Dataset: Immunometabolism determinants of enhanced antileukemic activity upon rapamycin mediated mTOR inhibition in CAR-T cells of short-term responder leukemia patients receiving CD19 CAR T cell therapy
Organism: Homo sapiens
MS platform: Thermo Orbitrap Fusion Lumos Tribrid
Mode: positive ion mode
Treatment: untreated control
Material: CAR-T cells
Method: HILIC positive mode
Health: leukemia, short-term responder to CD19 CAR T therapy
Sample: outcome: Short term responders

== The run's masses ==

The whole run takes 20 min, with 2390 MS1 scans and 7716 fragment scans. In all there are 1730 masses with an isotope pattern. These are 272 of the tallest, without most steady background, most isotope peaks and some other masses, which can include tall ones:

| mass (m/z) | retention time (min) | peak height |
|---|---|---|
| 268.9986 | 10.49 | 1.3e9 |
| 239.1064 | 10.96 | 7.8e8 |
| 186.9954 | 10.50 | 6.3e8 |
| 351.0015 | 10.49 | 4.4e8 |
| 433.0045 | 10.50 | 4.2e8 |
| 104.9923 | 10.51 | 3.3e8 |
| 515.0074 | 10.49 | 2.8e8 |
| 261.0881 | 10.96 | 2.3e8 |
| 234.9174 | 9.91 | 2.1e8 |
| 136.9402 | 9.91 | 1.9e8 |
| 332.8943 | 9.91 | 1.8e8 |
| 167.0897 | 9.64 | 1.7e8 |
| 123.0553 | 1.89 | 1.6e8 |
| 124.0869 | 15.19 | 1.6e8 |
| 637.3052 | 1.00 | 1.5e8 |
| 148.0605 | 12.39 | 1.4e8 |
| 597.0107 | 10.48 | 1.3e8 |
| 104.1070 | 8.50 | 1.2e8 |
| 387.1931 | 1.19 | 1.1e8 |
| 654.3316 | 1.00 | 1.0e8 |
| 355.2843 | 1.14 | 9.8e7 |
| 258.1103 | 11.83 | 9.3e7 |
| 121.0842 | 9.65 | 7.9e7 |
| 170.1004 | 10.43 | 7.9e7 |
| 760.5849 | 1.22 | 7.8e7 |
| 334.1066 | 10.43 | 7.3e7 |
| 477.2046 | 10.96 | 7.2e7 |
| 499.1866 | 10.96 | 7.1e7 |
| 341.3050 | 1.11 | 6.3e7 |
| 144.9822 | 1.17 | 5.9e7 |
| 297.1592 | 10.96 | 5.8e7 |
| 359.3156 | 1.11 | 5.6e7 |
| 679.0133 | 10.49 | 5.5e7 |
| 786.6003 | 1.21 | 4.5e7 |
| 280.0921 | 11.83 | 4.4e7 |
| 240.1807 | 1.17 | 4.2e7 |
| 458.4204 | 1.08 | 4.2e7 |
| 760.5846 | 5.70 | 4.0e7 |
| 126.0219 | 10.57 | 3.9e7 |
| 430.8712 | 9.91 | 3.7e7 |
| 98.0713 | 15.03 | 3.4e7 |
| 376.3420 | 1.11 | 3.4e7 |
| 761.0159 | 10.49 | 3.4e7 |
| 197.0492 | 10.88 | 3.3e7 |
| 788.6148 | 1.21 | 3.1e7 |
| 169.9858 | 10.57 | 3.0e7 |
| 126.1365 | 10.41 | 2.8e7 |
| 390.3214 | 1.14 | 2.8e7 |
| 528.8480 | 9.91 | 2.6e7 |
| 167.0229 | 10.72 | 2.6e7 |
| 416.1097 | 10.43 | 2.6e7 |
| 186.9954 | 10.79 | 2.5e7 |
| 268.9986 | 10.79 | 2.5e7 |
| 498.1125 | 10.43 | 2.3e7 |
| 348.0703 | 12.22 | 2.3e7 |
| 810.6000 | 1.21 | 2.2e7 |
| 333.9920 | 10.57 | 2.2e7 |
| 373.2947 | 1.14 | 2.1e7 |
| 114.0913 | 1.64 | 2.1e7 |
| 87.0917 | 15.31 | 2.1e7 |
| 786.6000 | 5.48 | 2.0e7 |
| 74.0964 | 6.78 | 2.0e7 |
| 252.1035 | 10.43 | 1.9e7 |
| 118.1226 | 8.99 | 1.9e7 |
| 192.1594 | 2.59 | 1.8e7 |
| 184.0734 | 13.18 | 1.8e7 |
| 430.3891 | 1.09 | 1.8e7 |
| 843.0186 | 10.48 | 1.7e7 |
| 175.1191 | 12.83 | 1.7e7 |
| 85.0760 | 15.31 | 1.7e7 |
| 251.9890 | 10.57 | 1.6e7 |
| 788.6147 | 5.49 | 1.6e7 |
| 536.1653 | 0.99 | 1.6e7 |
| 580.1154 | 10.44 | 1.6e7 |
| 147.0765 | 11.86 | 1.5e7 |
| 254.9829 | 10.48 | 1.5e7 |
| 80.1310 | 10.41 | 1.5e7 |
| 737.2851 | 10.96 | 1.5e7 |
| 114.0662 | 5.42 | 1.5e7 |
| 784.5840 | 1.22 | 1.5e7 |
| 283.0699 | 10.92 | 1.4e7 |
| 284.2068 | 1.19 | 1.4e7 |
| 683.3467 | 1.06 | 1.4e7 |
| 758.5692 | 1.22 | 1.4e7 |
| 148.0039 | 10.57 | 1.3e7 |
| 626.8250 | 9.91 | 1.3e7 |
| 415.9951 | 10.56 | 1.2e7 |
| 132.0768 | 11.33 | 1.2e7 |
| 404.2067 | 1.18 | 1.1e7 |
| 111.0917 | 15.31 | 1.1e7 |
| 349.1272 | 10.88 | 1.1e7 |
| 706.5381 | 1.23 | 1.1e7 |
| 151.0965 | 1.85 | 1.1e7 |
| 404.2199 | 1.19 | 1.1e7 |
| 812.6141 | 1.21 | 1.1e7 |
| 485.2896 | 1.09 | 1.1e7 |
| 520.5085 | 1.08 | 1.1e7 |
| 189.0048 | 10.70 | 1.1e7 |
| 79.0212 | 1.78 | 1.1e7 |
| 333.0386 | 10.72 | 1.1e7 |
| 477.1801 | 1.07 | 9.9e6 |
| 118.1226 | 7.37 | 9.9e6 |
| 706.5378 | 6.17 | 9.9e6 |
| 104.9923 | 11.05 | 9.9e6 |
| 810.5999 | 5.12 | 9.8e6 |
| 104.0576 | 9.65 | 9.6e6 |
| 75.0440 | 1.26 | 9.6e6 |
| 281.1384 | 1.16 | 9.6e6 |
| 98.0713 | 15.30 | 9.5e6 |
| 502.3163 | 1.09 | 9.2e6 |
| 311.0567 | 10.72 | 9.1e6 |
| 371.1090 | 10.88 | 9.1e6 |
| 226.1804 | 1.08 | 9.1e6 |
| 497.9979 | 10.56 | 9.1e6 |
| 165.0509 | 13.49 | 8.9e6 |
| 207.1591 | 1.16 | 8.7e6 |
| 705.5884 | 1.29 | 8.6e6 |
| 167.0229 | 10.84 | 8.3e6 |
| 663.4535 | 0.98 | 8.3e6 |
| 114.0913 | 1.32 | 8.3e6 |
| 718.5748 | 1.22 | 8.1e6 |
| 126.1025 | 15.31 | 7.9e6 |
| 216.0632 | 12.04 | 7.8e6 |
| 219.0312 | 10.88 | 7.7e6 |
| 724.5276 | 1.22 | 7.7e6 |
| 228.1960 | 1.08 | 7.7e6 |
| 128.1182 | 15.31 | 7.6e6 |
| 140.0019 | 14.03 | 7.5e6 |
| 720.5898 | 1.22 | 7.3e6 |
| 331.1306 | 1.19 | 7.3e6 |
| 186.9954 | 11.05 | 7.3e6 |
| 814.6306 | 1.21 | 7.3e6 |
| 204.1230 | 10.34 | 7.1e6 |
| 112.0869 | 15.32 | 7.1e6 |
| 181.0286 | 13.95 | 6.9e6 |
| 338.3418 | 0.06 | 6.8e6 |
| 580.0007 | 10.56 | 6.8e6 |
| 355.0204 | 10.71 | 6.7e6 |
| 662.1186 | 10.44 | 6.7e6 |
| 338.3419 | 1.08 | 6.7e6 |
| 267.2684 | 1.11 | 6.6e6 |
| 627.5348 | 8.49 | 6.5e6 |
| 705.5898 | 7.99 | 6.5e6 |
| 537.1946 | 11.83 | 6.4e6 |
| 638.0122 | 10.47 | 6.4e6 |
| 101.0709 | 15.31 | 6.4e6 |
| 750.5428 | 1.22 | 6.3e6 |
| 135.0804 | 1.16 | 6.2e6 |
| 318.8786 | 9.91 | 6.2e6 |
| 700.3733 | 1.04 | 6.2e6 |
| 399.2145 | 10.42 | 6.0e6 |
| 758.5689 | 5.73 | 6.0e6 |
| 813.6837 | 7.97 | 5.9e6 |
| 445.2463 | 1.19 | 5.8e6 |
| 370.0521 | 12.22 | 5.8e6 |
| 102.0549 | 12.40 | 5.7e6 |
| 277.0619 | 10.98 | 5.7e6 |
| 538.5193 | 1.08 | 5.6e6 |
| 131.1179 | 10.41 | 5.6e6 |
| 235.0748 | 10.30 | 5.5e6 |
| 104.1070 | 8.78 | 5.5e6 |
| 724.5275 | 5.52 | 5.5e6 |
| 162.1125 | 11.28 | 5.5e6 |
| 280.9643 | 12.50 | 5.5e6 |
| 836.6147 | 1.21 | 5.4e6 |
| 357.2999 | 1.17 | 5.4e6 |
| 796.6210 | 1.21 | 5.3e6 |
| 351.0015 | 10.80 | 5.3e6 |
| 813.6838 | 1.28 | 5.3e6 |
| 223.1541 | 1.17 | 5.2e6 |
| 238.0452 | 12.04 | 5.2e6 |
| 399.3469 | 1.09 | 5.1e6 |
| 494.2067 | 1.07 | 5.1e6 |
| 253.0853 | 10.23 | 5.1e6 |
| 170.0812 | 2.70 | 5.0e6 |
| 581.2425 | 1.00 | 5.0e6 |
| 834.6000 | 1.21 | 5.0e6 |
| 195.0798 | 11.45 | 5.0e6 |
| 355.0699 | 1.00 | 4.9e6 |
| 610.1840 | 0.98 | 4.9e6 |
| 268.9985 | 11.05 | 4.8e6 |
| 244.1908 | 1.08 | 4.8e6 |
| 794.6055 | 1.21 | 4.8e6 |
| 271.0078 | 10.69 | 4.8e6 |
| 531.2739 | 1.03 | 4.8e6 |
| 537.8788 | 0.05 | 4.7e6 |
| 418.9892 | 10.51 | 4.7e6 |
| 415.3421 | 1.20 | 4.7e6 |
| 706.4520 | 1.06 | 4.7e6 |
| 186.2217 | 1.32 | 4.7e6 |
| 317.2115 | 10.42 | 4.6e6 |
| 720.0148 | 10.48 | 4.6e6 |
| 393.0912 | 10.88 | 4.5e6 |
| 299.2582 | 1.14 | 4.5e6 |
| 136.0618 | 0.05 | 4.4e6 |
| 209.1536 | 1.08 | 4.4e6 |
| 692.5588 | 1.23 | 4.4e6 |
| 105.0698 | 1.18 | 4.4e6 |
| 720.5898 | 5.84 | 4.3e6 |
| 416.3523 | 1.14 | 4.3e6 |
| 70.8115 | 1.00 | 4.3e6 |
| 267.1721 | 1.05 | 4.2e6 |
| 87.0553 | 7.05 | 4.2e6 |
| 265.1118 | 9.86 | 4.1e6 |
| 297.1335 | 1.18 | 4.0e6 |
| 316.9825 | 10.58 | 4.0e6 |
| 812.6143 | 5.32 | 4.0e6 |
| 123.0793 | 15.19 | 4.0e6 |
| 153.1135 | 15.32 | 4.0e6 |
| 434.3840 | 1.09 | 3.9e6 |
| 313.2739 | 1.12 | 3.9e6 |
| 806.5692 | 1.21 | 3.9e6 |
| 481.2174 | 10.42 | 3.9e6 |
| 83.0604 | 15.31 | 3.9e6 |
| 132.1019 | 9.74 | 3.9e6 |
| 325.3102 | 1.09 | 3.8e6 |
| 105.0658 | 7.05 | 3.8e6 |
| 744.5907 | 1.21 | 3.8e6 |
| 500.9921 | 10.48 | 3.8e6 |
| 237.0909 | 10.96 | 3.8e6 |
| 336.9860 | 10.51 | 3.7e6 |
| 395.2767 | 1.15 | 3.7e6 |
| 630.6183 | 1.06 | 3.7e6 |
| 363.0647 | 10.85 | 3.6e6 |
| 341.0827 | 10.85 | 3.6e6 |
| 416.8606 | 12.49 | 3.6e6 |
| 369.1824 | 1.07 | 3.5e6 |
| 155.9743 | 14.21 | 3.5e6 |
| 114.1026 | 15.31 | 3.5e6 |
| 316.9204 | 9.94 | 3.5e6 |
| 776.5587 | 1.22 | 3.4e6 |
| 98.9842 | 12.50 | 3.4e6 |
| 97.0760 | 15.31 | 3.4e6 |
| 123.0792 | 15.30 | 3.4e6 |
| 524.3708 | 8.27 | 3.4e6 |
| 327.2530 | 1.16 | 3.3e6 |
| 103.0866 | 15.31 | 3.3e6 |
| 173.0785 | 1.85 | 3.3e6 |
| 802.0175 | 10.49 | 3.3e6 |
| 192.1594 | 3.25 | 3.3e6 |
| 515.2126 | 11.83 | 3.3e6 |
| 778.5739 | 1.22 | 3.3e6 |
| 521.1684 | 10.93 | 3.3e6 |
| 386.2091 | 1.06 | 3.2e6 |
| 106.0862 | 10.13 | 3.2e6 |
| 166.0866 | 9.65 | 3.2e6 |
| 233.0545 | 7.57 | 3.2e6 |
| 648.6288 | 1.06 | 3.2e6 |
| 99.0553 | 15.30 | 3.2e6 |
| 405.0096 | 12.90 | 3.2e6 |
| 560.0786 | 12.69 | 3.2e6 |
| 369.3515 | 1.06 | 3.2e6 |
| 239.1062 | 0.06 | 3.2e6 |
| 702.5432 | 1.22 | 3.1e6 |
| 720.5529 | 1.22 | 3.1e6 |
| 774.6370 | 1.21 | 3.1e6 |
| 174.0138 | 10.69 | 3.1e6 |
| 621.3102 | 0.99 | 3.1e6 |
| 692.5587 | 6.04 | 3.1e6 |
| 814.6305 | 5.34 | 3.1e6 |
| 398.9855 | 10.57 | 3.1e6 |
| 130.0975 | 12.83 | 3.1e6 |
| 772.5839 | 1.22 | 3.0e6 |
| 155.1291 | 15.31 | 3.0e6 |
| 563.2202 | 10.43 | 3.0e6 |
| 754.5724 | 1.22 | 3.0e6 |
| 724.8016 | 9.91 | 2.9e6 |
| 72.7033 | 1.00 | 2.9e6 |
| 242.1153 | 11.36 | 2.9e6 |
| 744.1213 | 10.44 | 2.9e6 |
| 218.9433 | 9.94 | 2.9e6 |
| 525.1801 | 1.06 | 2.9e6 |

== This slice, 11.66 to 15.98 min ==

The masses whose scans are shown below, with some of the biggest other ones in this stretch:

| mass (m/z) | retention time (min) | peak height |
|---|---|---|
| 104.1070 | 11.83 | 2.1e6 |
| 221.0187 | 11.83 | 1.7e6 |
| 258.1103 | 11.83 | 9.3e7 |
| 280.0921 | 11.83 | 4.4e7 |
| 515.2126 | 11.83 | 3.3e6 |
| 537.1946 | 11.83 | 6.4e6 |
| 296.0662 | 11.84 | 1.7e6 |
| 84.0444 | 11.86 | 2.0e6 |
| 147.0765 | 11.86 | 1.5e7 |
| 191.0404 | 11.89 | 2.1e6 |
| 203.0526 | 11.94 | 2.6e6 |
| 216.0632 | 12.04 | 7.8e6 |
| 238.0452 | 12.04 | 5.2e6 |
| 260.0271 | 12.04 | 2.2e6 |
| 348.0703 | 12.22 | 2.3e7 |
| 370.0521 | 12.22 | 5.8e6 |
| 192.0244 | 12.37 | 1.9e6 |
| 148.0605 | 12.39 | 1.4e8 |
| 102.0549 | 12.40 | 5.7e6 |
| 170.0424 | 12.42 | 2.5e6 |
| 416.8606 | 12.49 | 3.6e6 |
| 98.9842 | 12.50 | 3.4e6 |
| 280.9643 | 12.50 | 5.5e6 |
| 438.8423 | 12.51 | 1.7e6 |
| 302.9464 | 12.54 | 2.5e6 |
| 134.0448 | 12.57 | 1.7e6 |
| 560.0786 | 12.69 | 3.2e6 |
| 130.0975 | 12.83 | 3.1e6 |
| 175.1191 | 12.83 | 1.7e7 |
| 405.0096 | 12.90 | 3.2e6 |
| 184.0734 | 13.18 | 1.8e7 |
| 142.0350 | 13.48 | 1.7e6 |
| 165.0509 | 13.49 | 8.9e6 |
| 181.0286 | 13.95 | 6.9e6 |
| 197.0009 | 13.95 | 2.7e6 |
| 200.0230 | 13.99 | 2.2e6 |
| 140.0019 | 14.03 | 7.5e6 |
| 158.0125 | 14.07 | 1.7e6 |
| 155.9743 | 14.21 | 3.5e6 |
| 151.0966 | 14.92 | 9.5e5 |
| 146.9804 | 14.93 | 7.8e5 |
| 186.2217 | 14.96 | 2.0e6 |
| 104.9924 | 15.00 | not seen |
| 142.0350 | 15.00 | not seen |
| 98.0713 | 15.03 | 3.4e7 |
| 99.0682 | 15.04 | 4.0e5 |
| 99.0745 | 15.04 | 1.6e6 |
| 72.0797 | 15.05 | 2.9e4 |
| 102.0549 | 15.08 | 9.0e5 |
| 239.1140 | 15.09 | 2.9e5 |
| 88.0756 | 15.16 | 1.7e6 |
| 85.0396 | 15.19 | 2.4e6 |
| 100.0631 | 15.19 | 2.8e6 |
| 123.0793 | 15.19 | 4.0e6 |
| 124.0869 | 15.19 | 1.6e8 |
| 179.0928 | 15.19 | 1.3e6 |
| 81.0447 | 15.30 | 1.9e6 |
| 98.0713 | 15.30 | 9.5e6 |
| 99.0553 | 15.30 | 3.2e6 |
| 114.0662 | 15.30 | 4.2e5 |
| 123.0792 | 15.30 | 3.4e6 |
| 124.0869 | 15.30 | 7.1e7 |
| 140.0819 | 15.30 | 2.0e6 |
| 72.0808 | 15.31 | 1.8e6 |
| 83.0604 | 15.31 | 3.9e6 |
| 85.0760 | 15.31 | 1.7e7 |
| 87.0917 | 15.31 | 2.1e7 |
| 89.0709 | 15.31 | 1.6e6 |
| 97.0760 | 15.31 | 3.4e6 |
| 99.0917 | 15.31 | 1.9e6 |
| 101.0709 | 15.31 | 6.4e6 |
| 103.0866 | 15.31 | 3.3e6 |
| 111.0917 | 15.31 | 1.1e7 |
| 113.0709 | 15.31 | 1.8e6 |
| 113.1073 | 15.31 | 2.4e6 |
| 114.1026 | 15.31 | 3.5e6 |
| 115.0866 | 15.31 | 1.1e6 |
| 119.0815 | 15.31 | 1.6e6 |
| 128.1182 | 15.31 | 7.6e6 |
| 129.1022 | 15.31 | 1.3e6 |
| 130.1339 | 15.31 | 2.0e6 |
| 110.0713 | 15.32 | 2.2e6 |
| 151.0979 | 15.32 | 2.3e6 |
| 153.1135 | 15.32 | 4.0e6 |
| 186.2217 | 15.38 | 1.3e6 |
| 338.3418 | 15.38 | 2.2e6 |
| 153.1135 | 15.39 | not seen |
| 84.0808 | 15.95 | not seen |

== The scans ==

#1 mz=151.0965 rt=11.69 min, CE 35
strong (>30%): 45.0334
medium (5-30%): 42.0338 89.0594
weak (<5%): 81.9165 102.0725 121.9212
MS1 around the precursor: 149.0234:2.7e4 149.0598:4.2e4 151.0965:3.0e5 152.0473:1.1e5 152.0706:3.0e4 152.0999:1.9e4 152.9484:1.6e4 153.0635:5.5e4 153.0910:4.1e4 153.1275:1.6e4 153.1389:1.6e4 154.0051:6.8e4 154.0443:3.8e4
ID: Tentatively Triethylene glycol, OCCOCCOCCO (C6H14O4, [M+H]+). Estimated probability 0.56. Likely class: Organooxygen compounds.
Fragment ions: 89.0594 = C4H9O2+ | 45.0334 = C2H5O+
Ranked candidates for C6H14O4 [M+H]+: 56% Triethylene glycol, OCCOCCOCCO | 44% not listed

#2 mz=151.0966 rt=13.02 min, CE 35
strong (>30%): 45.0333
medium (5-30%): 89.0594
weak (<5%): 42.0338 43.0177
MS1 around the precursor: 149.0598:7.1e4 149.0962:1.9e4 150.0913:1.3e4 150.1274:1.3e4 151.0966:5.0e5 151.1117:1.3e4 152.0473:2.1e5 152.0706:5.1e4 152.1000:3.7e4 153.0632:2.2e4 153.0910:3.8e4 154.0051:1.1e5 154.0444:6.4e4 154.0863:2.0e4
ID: Tentatively Triethylene glycol, OCCOCCOCCO (C6H14O4, [M+H]+). Estimated probability 0.56. Likely class: Organooxygen compounds.
Fragment ions: 89.0594 = C4H9O2+ | 45.0333 = C2H5O+
Ranked candidates for C6H14O4 [M+H]+: 56% Triethylene glycol, OCCOCCOCCO | 44% not listed

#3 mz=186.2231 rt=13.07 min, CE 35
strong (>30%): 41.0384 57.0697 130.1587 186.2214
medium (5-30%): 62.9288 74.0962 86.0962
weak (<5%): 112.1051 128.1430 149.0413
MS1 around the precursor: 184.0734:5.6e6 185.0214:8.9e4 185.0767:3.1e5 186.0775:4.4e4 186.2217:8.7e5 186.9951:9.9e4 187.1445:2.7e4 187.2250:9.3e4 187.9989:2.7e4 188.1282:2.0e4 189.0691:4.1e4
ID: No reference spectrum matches. No formula scored well. Low-mass fragments fit 130.1587 C8H20N+, 128.1430 C8H18N+, 86.0962 C5H12N+, 74.0962 C4H12N+, 57.0697 C4H9+. Possible markers: 86.0962 (leucine or isoleucine immonium).

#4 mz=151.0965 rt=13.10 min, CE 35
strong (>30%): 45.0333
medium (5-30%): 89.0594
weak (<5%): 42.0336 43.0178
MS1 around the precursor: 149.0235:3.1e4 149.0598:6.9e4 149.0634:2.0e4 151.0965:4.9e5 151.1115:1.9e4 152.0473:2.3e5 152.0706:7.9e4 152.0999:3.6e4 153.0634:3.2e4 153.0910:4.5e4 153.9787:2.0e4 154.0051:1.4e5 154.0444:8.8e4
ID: Tentatively Triethylene glycol, OCCOCCOCCO (C6H14O4, [M+H]+). Estimated probability 0.56. Likely class: Organooxygen compounds.
Fragment ions: 89.0594 = C4H9O2+ | 45.0333 = C2H5O+
Ranked candidates for C6H14O4 [M+H]+: 56% Triethylene glycol, OCCOCCOCCO | 44% not listed

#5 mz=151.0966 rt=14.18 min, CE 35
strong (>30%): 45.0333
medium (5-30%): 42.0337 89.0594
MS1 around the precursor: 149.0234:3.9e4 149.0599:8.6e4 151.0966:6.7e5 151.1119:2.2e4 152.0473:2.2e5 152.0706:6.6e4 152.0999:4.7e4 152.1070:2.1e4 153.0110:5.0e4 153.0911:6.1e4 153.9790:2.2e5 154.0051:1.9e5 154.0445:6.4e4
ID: Tentatively Triethylene glycol, OCCOCCOCCO (C6H14O4, [M+H]+). Estimated probability 0.56. Likely class: Organooxygen compounds.
Fragment ions: 89.0594 = C4H9O2+ | 45.0333 = C2H5O+
Ranked candidates for C6H14O4 [M+H]+: 56% Triethylene glycol, OCCOCCOCCO | 44% not listed

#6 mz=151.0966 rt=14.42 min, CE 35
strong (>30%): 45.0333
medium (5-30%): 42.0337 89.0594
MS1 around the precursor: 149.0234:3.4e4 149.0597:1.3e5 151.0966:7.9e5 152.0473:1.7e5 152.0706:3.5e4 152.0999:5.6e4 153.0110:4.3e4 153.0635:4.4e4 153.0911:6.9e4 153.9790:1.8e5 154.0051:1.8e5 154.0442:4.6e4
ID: Tentatively Triethylene glycol, OCCOCCOCCO (C6H14O4, [M+H]+). Estimated probability 0.56.
Fragment ions: 89.0594 = C4H9O2+ | 45.0333 = C2H5O+
Ranked candidates for C6H14O4 [M+H]+: 56% Triethylene glycol, OCCOCCOCCO | 44% not listed

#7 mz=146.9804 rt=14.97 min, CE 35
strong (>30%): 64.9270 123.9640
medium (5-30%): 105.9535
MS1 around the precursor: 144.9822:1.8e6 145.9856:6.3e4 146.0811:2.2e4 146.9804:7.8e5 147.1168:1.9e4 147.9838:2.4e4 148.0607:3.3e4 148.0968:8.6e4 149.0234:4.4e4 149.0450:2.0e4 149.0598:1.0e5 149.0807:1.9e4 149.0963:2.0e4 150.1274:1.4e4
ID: Likely inorganic or metal-containing ion. Estimated probability 0.80.

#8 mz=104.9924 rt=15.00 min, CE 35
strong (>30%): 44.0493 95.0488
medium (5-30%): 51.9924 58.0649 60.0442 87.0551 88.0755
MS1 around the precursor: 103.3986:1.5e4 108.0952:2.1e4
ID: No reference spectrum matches. No formula scored well.

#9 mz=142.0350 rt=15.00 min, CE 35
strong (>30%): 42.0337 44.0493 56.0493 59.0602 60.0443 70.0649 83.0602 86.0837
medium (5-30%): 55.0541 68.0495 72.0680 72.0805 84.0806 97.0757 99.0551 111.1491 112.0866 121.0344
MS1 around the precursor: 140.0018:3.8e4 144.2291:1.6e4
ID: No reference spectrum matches. No formula scored well.

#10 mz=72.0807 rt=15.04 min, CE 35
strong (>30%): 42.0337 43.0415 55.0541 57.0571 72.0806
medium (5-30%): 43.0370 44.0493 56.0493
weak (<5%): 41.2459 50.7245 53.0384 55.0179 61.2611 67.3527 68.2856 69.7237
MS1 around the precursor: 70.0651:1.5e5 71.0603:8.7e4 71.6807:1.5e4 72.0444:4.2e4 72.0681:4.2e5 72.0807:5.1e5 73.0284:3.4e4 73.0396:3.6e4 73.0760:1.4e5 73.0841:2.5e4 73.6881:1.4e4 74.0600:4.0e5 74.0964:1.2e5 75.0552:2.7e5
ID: Ion C4H10N+, likely [M+H]+ of C4H9N; structure open. Estimated probability 0.95.
Fragment ions: 72.0806 = C4H10N+ (precursor) | 56.0493 = C3H6N+ | 55.0541 = C4H7+ | 44.0493 = C2H6N+ | 42.0337 = C2H4N+

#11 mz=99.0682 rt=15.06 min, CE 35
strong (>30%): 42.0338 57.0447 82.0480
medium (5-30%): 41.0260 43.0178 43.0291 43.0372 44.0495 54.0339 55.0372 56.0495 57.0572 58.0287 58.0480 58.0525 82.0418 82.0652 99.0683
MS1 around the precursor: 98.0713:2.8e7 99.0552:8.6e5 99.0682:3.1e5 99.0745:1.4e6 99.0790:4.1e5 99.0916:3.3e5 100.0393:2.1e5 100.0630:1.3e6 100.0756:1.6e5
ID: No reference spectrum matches. No formula scored well. Low-mass fragments fit 82.0652 C5H8N+, 58.0287 C2H4NO+, 57.0447 C2H5N2+, 56.0495 C3H6N+, 54.0339 C3H4N+, 44.0495 C2H6N+, 43.0178 C2H3O+, 42.0338 C2H4N+. The spectrum may be mixed.

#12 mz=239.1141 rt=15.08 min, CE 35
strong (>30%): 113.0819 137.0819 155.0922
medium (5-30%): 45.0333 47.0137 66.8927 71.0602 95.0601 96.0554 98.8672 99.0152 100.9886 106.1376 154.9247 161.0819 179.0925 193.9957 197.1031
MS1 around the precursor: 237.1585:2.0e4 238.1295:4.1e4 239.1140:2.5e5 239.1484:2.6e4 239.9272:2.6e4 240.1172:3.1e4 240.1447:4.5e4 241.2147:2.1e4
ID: Ion C10H15N4O3+, likely [M+H]+ of C10H14N4O3; structure open. Estimated probability 0.82.
Fragment ions: 197.1031 = C8H13N4O2+ | 179.0925 = C8H11N4O+ | 161.0819 = C8H9N4+ | 155.0922 = C6H11N4O+ | 137.0819 = C6H9N4+ | 113.0819 = C4H9N4+ | 96.0554 = C4H6N3+ | 95.0601 = C5H7N2+ | 71.0602 = C3H7N2+ | 45.0333 = C2H5O+

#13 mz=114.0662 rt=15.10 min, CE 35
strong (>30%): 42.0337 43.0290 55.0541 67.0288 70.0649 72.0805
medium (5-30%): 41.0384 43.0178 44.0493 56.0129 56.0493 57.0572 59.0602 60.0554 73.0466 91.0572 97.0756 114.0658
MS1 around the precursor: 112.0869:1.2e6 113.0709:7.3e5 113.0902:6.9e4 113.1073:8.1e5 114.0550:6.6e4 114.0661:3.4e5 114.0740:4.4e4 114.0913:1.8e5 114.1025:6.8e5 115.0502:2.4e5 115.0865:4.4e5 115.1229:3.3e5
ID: Ion C4H8N3O+, likely [M+H]+ of C4H7N3O; structure open. Estimated probability 0.78. The spectrum may be mixed.
Fragment ions: 114.0658 = C4H8N3O+ (precursor) | 67.0288 = C3H3N2+ | 59.0602 = C2H7N2+ | 56.0493 = C3H6N+ | 56.0129 = C2H2NO+ | 44.0493 = C2H6N+ | 43.0178 = C2H3O+ | 42.0337 = C2H4N+ | 41.0384 = C3H5+

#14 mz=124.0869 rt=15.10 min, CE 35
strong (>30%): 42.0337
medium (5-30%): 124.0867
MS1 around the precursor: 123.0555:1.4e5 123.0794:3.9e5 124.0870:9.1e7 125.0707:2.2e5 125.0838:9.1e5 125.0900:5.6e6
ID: Tentatively 2-Methylimidazole, Cc1ncc[nH]1 (C4H6N2, [M+CH3CN+H]+). This ion alone may not settle the call. Estimated probability 0.53.
Fragment ions: 124.0867 = C6H10N3+ (precursor) | 42.0337 = C2H4N+

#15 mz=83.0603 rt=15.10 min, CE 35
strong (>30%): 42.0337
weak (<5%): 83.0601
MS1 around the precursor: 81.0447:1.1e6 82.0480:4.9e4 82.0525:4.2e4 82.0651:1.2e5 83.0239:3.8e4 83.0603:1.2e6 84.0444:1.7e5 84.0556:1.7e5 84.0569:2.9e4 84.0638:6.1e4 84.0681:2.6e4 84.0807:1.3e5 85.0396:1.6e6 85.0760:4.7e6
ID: The ion is C4H7N2+. This scan alone may not settle the call. Estimated probability 0.98.
Fragment ions: 83.0601 = C4H7N2+ (precursor) | 42.0337 = C2H4N+

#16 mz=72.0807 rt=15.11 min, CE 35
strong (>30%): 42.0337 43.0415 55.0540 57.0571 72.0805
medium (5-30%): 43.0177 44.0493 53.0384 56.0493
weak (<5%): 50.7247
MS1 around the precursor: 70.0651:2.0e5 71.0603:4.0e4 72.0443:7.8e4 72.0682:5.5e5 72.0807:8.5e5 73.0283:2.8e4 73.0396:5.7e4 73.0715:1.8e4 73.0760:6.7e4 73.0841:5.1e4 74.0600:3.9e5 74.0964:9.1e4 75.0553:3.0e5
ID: Ion C4H10N+, likely [M+H]+ of C4H9N; structure open. Estimated probability 0.95.
Fragment ions: 72.0805 = C4H10N+ (precursor) | 56.0493 = C3H6N+ | 55.0540 = C4H7+ | 44.0493 = C2H6N+ | 42.0337 = C2H4N+

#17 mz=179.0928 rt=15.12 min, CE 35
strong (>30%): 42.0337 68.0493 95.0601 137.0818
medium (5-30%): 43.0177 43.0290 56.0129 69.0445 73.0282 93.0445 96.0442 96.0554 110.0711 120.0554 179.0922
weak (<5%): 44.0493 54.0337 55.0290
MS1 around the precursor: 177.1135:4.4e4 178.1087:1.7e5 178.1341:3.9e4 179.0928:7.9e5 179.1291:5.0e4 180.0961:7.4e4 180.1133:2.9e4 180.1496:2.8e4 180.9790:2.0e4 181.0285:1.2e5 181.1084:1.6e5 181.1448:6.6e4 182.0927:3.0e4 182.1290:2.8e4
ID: Ion C8H11N4O+, likely [M+H]+ of C8H10N4O; structure open. Estimated probability 0.85.
Fragment ions: 179.0922 = C8H11N4O+ (precursor) | 137.0818 = C6H9N4+ | 120.0554 = C6H6N3+ | 110.0711 = C5H8N3+ | 96.0554 = C4H6N3+ | 96.0442 = C5H6NO+ | 95.0601 = C5H7N2+ | 93.0445 = C5H5N2+ | 69.0445 = C3H5N2+ | 68.0493 = C4H6N+ | 56.0129 = C2H2NO+ | 55.0290 = C2H3N2+ | 54.0337 = C3H4N+ | 44.0493 = C2H6N+ | 43.0177 = C2H3O+ | 42.0337 = C2H4N+

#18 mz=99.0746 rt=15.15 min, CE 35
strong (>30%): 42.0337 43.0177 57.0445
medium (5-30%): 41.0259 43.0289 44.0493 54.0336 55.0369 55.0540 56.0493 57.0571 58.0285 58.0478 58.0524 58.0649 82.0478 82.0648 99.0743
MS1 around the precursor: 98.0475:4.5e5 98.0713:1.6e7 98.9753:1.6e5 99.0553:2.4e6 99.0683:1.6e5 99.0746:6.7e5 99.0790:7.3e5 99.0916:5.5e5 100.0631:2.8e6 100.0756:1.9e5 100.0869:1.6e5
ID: The ion is C4H8N3+. The selected precursor is its M+1 isotope peak. Estimated probability 0.96. The spectrum may be mixed.

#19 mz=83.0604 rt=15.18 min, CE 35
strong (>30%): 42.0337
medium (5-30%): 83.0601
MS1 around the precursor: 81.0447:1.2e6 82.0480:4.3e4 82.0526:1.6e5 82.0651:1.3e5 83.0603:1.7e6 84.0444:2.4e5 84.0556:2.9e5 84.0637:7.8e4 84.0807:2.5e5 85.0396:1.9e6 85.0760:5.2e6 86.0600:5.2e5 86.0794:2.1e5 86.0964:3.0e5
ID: The ion is C4H7N2+. Estimated probability 0.99.
Fragment ions: 83.0601 = C4H7N2+ (precursor) | 42.0337 = C2H4N+

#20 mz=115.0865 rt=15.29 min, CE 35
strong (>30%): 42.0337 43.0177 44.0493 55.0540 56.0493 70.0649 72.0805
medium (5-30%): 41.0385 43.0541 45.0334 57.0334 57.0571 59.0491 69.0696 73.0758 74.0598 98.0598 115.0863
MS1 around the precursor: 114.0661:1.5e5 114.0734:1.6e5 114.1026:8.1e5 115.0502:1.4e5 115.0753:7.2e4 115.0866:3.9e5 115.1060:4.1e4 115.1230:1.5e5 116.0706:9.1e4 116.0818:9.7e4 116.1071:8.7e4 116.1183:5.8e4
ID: Ion C5H11N2O+, likely [M+H]+ of C5H10N2O; structure open. Estimated probability 0.93.
Fragment ions: 115.0863 = C5H11N2O+ (precursor) | 98.0598 = C5H8NO+ | 74.0598 = C3H8NO+ | 73.0758 = C3H9N2+ | 72.0805 = C4H10N+ | 70.0649 = C4H8N+ | 59.0491 = C3H7O+ | 57.0334 = C3H5O+ | 56.0493 = C3H6N+ | 55.0540 = C4H7+ | 45.0334 = C2H5O+ | 44.0493 = C2H6N+ | 43.0541 = C3H7+ | 43.0177 = C2H3O+ | 42.0337 = C2H4N+ | 41.0385 = C3H5+

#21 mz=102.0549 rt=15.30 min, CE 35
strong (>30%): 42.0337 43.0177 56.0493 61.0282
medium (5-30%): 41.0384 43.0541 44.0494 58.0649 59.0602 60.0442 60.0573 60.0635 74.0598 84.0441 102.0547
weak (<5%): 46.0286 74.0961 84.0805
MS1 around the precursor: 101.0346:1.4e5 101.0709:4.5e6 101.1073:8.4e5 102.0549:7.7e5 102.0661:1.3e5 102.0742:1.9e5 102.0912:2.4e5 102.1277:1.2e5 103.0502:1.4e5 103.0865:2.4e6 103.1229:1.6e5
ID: The ion is C4H8NO2+. Estimated probability 1.00.
Fragment ions: 102.0547 = C4H8NO2+ (precursor) | 84.0441 = C4H6NO+ | 74.0598 = C3H8NO+ | 61.0282 = C2H5O2+ | 60.0442 = C2H6NO+ | 58.0649 = C3H8N+ | 56.0493 = C3H6N+ | 46.0286 = CH4NO+ | 44.0494 = C2H6N+ | 43.0541 = C3H7+ | 43.0177 = C2H3O+ | 42.0337 = C2H4N+ | 41.0384 = C3H5+

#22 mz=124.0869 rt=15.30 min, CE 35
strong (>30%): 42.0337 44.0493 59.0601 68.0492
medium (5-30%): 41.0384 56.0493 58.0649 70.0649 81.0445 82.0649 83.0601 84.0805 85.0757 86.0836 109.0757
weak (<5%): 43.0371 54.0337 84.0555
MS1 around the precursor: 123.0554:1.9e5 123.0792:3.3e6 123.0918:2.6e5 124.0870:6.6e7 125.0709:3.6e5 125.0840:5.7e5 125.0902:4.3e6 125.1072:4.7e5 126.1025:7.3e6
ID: The ion is C6H10N3+. Estimated probability 0.98.
Fragment ions: 85.0757 = C4H9N2+ | 84.0805 = C5H10N+ | 84.0555 = C3H6N3+ | 83.0601 = C4H7N2+ | 82.0649 = C5H8N+ | 81.0445 = C4H5N2+ | 70.0649 = C4H8N+ | 68.0492 = C4H6N+ | 59.0601 = C2H7N2+ | 58.0649 = C3H8N+ | 56.0493 = C3H6N+ | 54.0337 = C3H4N+ | 44.0493 = C2H6N+ | 42.0337 = C2H4N+ | 41.0384 = C3H5+

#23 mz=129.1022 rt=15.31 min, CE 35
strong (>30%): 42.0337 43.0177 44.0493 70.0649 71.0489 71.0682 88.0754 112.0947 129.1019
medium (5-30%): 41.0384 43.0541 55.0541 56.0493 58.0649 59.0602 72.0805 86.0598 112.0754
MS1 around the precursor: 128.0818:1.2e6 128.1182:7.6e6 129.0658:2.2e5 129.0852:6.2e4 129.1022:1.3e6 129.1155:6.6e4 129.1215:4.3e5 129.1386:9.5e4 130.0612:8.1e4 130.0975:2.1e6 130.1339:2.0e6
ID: The ion is C6H13N2O+. Estimated probability 0.99.
Fragment ions: 129.1019 = C6H13N2O+ (precursor) | 112.0754 = C6H10NO+ | 88.0754 = C4H10NO+ | 86.0598 = C4H8NO+ | 72.0805 = C4H10N+ | 71.0489 = C4H7O+ | 70.0649 = C4H8N+ | 59.0602 = C2H7N2+ | 58.0649 = C3H8N+ | 56.0493 = C3H6N+ | 55.0541 = C4H7+ | 44.0493 = C2H6N+ | 43.0541 = C3H7+ | 43.0177 = C2H3O+ | 42.0337 = C2H4N+ | 41.0384 = C3H5+

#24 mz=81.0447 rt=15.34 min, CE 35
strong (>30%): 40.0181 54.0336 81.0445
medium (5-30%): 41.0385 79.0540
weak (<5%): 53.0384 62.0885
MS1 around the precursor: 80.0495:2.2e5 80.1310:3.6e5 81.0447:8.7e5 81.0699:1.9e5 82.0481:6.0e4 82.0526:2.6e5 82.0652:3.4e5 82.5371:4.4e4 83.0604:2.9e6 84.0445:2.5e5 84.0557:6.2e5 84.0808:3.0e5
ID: The ion is C4H5N2+. Estimated probability 1.00.
Fragment ions: 81.0445 = C4H5N2+ (precursor) | 54.0336 = C3H4N+ | 41.0385 = C3H5+ | 40.0181 = C2H2N+

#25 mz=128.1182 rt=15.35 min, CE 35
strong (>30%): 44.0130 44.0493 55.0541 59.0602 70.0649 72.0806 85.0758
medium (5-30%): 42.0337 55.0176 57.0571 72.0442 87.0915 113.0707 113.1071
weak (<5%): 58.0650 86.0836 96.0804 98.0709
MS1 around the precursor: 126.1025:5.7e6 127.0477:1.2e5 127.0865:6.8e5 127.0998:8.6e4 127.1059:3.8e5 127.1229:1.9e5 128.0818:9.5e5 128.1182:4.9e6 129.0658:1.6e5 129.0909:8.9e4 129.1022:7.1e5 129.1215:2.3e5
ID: The ion is C6H14N3+. Estimated probability 0.95.
Fragment ions: 87.0915 = C4H11N2+ | 85.0758 = C4H9N2+ | 72.0806 = C4H10N+ | 70.0649 = C4H8N+ | 59.0602 = C2H7N2+ | 55.0541 = C4H7+ | 44.0493 = C2H6N+ | 42.0337 = C2H4N+
Ranked candidates for C6H13N3 [M+H]+: 16% 5-methyl-3-propan-2-yl-2,3-dihydro-1H-1,2,4-triazole, CC1=NC(C(C)C)NN1 | 9% CC1=NC(C)C(C)NN1 (in silico) | 75% not listed

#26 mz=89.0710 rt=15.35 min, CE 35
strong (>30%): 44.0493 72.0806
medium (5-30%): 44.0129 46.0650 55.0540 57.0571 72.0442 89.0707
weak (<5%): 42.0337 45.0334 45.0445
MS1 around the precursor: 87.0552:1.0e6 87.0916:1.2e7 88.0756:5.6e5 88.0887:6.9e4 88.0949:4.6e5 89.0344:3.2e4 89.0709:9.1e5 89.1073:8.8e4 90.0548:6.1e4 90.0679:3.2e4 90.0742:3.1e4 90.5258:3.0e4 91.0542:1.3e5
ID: Ion C3H9N2O+, likely [M+H]+ of C3H8N2O; structure open. Estimated probability 0.99.
Fragment ions: 89.0707 = C3H9N2O+ (precursor) | 72.0442 = C3H6NO+ | 46.0650 = C2H8N+ | 44.0493 = C2H6N+ | 44.0129 = CH2NO+

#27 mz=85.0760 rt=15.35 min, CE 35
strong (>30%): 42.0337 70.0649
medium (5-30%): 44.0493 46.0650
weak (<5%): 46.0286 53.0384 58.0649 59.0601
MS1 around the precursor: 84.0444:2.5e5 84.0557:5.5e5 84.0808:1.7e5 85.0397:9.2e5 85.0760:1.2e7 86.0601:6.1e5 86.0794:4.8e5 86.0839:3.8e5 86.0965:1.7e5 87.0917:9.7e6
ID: Elutes with scan 22, whose fragments include this mass, so it may be a piece formed before the scan. Going by this scan only: The ion is C4H9N2+. Estimated probability 0.96.
Fragment ions: 46.0650 = C2H8N+ | 44.0493 = C2H6N+ | 42.0337 = C2H4N+

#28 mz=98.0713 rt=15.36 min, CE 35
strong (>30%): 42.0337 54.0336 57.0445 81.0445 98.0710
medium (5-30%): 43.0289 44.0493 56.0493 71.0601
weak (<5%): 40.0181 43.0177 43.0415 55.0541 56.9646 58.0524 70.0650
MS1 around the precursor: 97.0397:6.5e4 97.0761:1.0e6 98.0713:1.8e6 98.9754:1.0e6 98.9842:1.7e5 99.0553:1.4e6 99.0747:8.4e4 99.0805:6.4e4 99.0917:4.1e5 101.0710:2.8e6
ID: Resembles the [M+H]+ spectrum of 3-Methyl-5-pyrazolone (CC1CC(=O)N=N1, m/z 99.0553); the precursor differs by +HN -O. Formula C4H7N3, [M+H]+. The scaffold is a hypothesis.
Fragment ions: 98.0710 = C4H8N3+ (precursor) | 81.0445 = C4H5N2+ | 71.0601 = C3H7N2+ | 57.0445 = C2H5N2+ | 56.0493 = C3H6N+ | 54.0336 = C3H4N+ | 44.0493 = C2H6N+ | 42.0337 = C2H4N+

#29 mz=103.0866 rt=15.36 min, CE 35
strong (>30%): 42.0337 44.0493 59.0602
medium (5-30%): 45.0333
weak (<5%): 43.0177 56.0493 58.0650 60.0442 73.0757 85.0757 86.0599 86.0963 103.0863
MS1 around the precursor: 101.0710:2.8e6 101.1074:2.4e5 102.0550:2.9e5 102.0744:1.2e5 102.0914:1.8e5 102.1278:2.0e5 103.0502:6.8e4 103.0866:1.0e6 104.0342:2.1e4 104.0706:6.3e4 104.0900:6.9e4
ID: Ion C4H11N2O+, likely [M+H]+ of C4H10N2O; structure open. Estimated probability 0.99. Likely class: Organonitrogen compounds.
Fragment ions: 103.0863 = C4H11N2O+ (precursor) | 85.0757 = C4H9N2+ | 59.0602 = C2H7N2+ | 58.0650 = C3H8N+ | 45.0333 = C2H5O+ | 44.0493 = C2H6N+ | 42.0337 = C2H4N+
Ranked candidates for C4H10N2O [M+H]+: 21% N'-(2-hydroxyethyl)ethanimidamide, CC(N)=NCCO | 4% 2-(2-aminoethylideneamino)ethanol, NCC=NCCO | 75% not listed

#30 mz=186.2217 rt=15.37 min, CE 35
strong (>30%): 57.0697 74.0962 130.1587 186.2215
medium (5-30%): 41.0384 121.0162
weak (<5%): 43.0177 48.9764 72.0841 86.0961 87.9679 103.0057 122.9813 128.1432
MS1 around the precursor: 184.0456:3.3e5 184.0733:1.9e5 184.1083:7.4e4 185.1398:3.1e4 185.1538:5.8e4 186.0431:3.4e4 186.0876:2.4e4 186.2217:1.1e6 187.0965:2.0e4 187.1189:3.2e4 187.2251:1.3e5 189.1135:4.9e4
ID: The ion is C12H28N+. Estimated probability 1.00. Likely class: Organonitrogen compounds.
Fragment ions: 186.2215 = C12H28N+ (precursor) | 130.1587 = C8H20N+ | 128.1432 = C8H18N+ | 86.0961 = C5H12N+ | 74.0962 = C4H12N+ | 57.0697 = C4H9+ | 41.0384 = C3H5+

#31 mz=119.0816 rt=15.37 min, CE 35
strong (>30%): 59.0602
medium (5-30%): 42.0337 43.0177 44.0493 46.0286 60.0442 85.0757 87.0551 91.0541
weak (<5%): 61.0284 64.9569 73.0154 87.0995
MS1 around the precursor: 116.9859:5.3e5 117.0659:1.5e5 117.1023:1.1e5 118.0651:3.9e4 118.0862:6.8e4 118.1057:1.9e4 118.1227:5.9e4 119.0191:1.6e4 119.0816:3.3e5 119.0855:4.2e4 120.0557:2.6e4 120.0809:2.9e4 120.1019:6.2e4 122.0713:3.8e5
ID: The ion is C4H11N2O2+. Estimated probability 1.00.
Fragment ions: 87.0551 = C3H7N2O+ | 61.0284 = C2H5O2+ | 60.0442 = C2H6NO+ | 59.0602 = C2H7N2+ | 46.0286 = CH4NO+ | 44.0493 = C2H6N+ | 43.0177 = C2H3O+ | 42.0337 = C2H4N+

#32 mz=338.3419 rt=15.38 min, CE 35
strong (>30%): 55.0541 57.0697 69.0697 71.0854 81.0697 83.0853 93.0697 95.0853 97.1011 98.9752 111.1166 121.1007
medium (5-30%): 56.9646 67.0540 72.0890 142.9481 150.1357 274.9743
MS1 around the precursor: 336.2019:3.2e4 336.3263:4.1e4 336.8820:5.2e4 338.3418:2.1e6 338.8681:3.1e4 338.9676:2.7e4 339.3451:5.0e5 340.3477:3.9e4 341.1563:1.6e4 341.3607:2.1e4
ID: The ion is C22H44NO+. Estimated probability 0.99.
Fragment ions: 121.1007 = C9H13+ | 111.1166 = C8H15+ | 97.1011 = C7H13+ | 95.0853 = C7H11+ | 93.0697 = C7H9+ | 83.0853 = C6H11+ | 81.0697 = C6H9+ | 71.0854 = C5H11+ | 69.0697 = C5H9+ | 67.0540 = C5H7+ | 57.0697 = C4H9+ | 55.0541 = C4H7+

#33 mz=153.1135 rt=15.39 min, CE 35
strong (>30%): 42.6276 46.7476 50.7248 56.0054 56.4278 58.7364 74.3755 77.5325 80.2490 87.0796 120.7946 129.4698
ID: Tentative composition C7H13N4+. This scan alone may not settle the call. Much of the strong signal is not assigned to this ion.

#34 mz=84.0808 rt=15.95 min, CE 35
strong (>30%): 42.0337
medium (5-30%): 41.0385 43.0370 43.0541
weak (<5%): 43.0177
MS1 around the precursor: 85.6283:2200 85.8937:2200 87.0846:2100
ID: Ion C5H10N+, likely [M+H]+ of C5H9N; structure open. Estimated probability 0.87.
Fragment ions: 43.0541 = C3H7+ | 42.0337 = C2H4N+ | 41.0385 = C3H5+
Ranked candidates for C5H9N [M+H]+: 32% Isovaleronitrile, CC(C)CC#N | 68% not listed

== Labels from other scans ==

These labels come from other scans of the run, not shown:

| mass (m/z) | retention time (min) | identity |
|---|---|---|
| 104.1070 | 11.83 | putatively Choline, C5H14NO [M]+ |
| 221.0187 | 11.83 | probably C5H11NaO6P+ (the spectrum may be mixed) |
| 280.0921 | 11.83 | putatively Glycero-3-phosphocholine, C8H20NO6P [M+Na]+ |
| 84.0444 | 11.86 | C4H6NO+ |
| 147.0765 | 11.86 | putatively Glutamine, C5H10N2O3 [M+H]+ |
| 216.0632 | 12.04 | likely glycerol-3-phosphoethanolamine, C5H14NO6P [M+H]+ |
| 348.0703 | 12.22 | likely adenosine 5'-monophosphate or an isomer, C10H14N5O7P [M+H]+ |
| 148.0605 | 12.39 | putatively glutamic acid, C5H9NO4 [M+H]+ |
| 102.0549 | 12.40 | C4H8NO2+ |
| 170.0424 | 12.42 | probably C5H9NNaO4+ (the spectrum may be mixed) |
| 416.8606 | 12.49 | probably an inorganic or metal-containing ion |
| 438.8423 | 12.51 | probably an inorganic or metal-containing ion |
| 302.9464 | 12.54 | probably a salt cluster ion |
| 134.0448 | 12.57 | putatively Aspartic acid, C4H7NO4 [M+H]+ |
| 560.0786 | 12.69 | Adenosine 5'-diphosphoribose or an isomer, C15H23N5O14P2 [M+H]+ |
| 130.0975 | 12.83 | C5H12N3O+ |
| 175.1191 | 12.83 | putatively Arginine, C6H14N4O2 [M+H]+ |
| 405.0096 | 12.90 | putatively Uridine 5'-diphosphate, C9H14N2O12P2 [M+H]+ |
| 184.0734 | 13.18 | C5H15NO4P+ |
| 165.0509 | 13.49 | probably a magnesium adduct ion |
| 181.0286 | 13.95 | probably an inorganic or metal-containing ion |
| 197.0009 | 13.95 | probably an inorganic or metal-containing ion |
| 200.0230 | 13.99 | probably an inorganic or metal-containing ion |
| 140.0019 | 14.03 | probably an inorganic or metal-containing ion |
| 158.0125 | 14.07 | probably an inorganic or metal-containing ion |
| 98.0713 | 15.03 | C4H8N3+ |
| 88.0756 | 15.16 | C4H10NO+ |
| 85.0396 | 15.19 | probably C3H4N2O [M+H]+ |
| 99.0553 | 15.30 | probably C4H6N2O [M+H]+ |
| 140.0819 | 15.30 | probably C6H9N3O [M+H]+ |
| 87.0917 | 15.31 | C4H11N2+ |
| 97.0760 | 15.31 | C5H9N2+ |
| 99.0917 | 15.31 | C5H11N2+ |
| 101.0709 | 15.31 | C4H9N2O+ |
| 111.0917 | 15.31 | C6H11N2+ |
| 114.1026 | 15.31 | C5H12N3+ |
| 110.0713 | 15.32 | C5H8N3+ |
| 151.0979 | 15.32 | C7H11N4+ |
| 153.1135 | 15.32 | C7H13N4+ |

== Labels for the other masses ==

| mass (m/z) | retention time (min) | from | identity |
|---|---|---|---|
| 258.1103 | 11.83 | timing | probably [M+H]+ of the molecule that gives 280.0921 (putatively Glycero-3-phosphocholine) |
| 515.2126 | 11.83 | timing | probably [2M+H]+ of the molecule that gives 280.0921 (putatively Glycero-3-phosphocholine) |
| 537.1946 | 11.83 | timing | probably [2M+Na]+ of the molecule that gives 280.0921 (putatively Glycero-3-phosphocholine) |
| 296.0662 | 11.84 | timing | probably [M+K]+ of the molecule that gives 280.0921 (putatively Glycero-3-phosphocholine) |
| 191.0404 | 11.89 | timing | probably [M+2Na-H]+ of the molecule that gives 147.0765 (putatively Glutamine) |
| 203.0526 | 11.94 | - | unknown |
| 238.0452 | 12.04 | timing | probably [M+Na]+ of the molecule that gives 216.0632 (likely glycerol-3-phosphoethanolamine) |
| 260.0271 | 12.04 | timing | probably [M+2Na-H]+ of the molecule that gives 216.0632 (likely glycerol-3-phosphoethanolamine) |
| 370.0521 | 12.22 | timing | probably [M+Na]+ of the molecule that gives 348.0703 (likely adenosine 5'-monophosphate or an isomer) |
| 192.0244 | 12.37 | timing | probably [M+2Na-H]+ of the molecule that gives 148.0605 (putatively glutamic acid) |
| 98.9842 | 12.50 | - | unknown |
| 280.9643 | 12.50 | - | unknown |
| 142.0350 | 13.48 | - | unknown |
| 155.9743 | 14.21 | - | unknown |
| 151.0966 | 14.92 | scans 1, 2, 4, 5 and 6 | tentatively Triethylene glycol, C6H14O4 [M+H]+, usually a lab contaminant |
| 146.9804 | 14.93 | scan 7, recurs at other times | probably an inorganic or metal-containing ion (perhaps background, or a peak's tail) |
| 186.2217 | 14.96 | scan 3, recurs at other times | unknown (perhaps background, or a peak's tail) |
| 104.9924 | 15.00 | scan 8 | unknown |
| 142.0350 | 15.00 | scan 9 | unknown |
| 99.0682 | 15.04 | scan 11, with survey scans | probably an isotope peak of 98.0713 |
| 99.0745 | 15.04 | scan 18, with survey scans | probably an isotope peak of 98.0713 |
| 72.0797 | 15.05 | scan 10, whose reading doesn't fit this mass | unknown |
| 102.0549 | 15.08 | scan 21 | C4H8NO2+ |
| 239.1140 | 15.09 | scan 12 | probably C10H14N4O3 [M+H]+ |
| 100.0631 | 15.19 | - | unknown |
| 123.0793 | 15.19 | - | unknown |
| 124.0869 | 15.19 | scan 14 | tentatively 2-Methylimidazole, C4H6N2 [M+CH3CN+H]+, usually a lab contaminant |
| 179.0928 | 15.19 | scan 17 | probably C8H10N4O [M+H]+ |
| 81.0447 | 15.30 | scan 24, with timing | probably [M+H-NH3]+ of the molecule that gives 98.0713 (C4H7N3) |
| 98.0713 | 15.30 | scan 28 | probably C4H7N3 [M+H]+ |
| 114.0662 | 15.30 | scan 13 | probably C4H7N3O [M+H]+ (the spectrum may be mixed) |
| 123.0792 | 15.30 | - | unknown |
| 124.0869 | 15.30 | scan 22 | C6H10N3+ |
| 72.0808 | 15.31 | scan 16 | probably C4H9N [M+H]+ |
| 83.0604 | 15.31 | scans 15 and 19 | probably C4H7N2+ |
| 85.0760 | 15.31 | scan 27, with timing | probably [M+H-H2O]+ of the molecule that gives 103.0866 (C4H10N2O) |
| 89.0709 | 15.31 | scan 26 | probably C3H8N2O [M+H]+ |
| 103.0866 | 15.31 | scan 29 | probably C4H10N2O [M+H]+ |
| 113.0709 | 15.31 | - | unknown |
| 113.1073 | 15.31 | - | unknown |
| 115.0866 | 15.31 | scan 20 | probably C5H10N2O [M+H]+ |
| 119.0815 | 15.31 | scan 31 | C4H11N2O2+ |
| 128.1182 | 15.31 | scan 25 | C6H14N3+ |
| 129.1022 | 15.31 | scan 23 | C6H13N2O+ |
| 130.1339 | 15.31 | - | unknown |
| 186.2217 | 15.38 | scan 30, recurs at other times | C12H28N+ (perhaps background, or a peak's tail) |
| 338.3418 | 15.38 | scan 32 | C22H44NO+ |
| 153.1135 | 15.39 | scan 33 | tentatively C7H13N4+ (the spectrum may be mixed) (not in the survey scan, so doubtful) |
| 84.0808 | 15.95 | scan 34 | probably C5H9N [M+H]+ (not in the survey scan, so doubtful) |

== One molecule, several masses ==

- At 11.83 min, 5 masses probably come from one molecule, putatively Glycero-3-phosphocholine (C8H20NO6P): 280.0921 [M+Na]+, 258.1103 [M+H]+, 296.0662 [M+K]+, 515.2126 [2M+H]+ and 537.1946 [2M+Na]+.
- At 11.86 min, 2 masses probably come from one molecule, putatively Glutamine (C5H10N2O3): 147.0765 [M+H]+ and 191.0404 [M+2Na-H]+.
- At 12.04 min, 3 masses probably come from one molecule, likely glycerol-3-phosphoethanolamine (C5H14NO6P): 216.0632 [M+H]+, 238.0452 [M+Na]+ and 260.0271 [M+2Na-H]+.
- At 12.22 min, 2 masses probably come from one molecule, likely adenosine 5'-monophosphate or an isomer (C10H14N5O7P): 348.0703 [M+H]+ and 370.0521 [M+Na]+.
- At 12.39 min, 2 masses probably come from one molecule, putatively glutamic acid (C5H9NO4): 148.0605 [M+H]+ and 192.0244 [M+2Na-H]+.
- At 15.30 min, 2 masses probably come from one molecule, C4H7N3: 98.0713 [M+H]+ and 81.0447 [M+H-NH3]+.
- At 15.31 min, 2 masses probably come from one molecule, C4H10N2O: 103.0866 [M+H]+ and 85.0760 [M+H-H2O]+.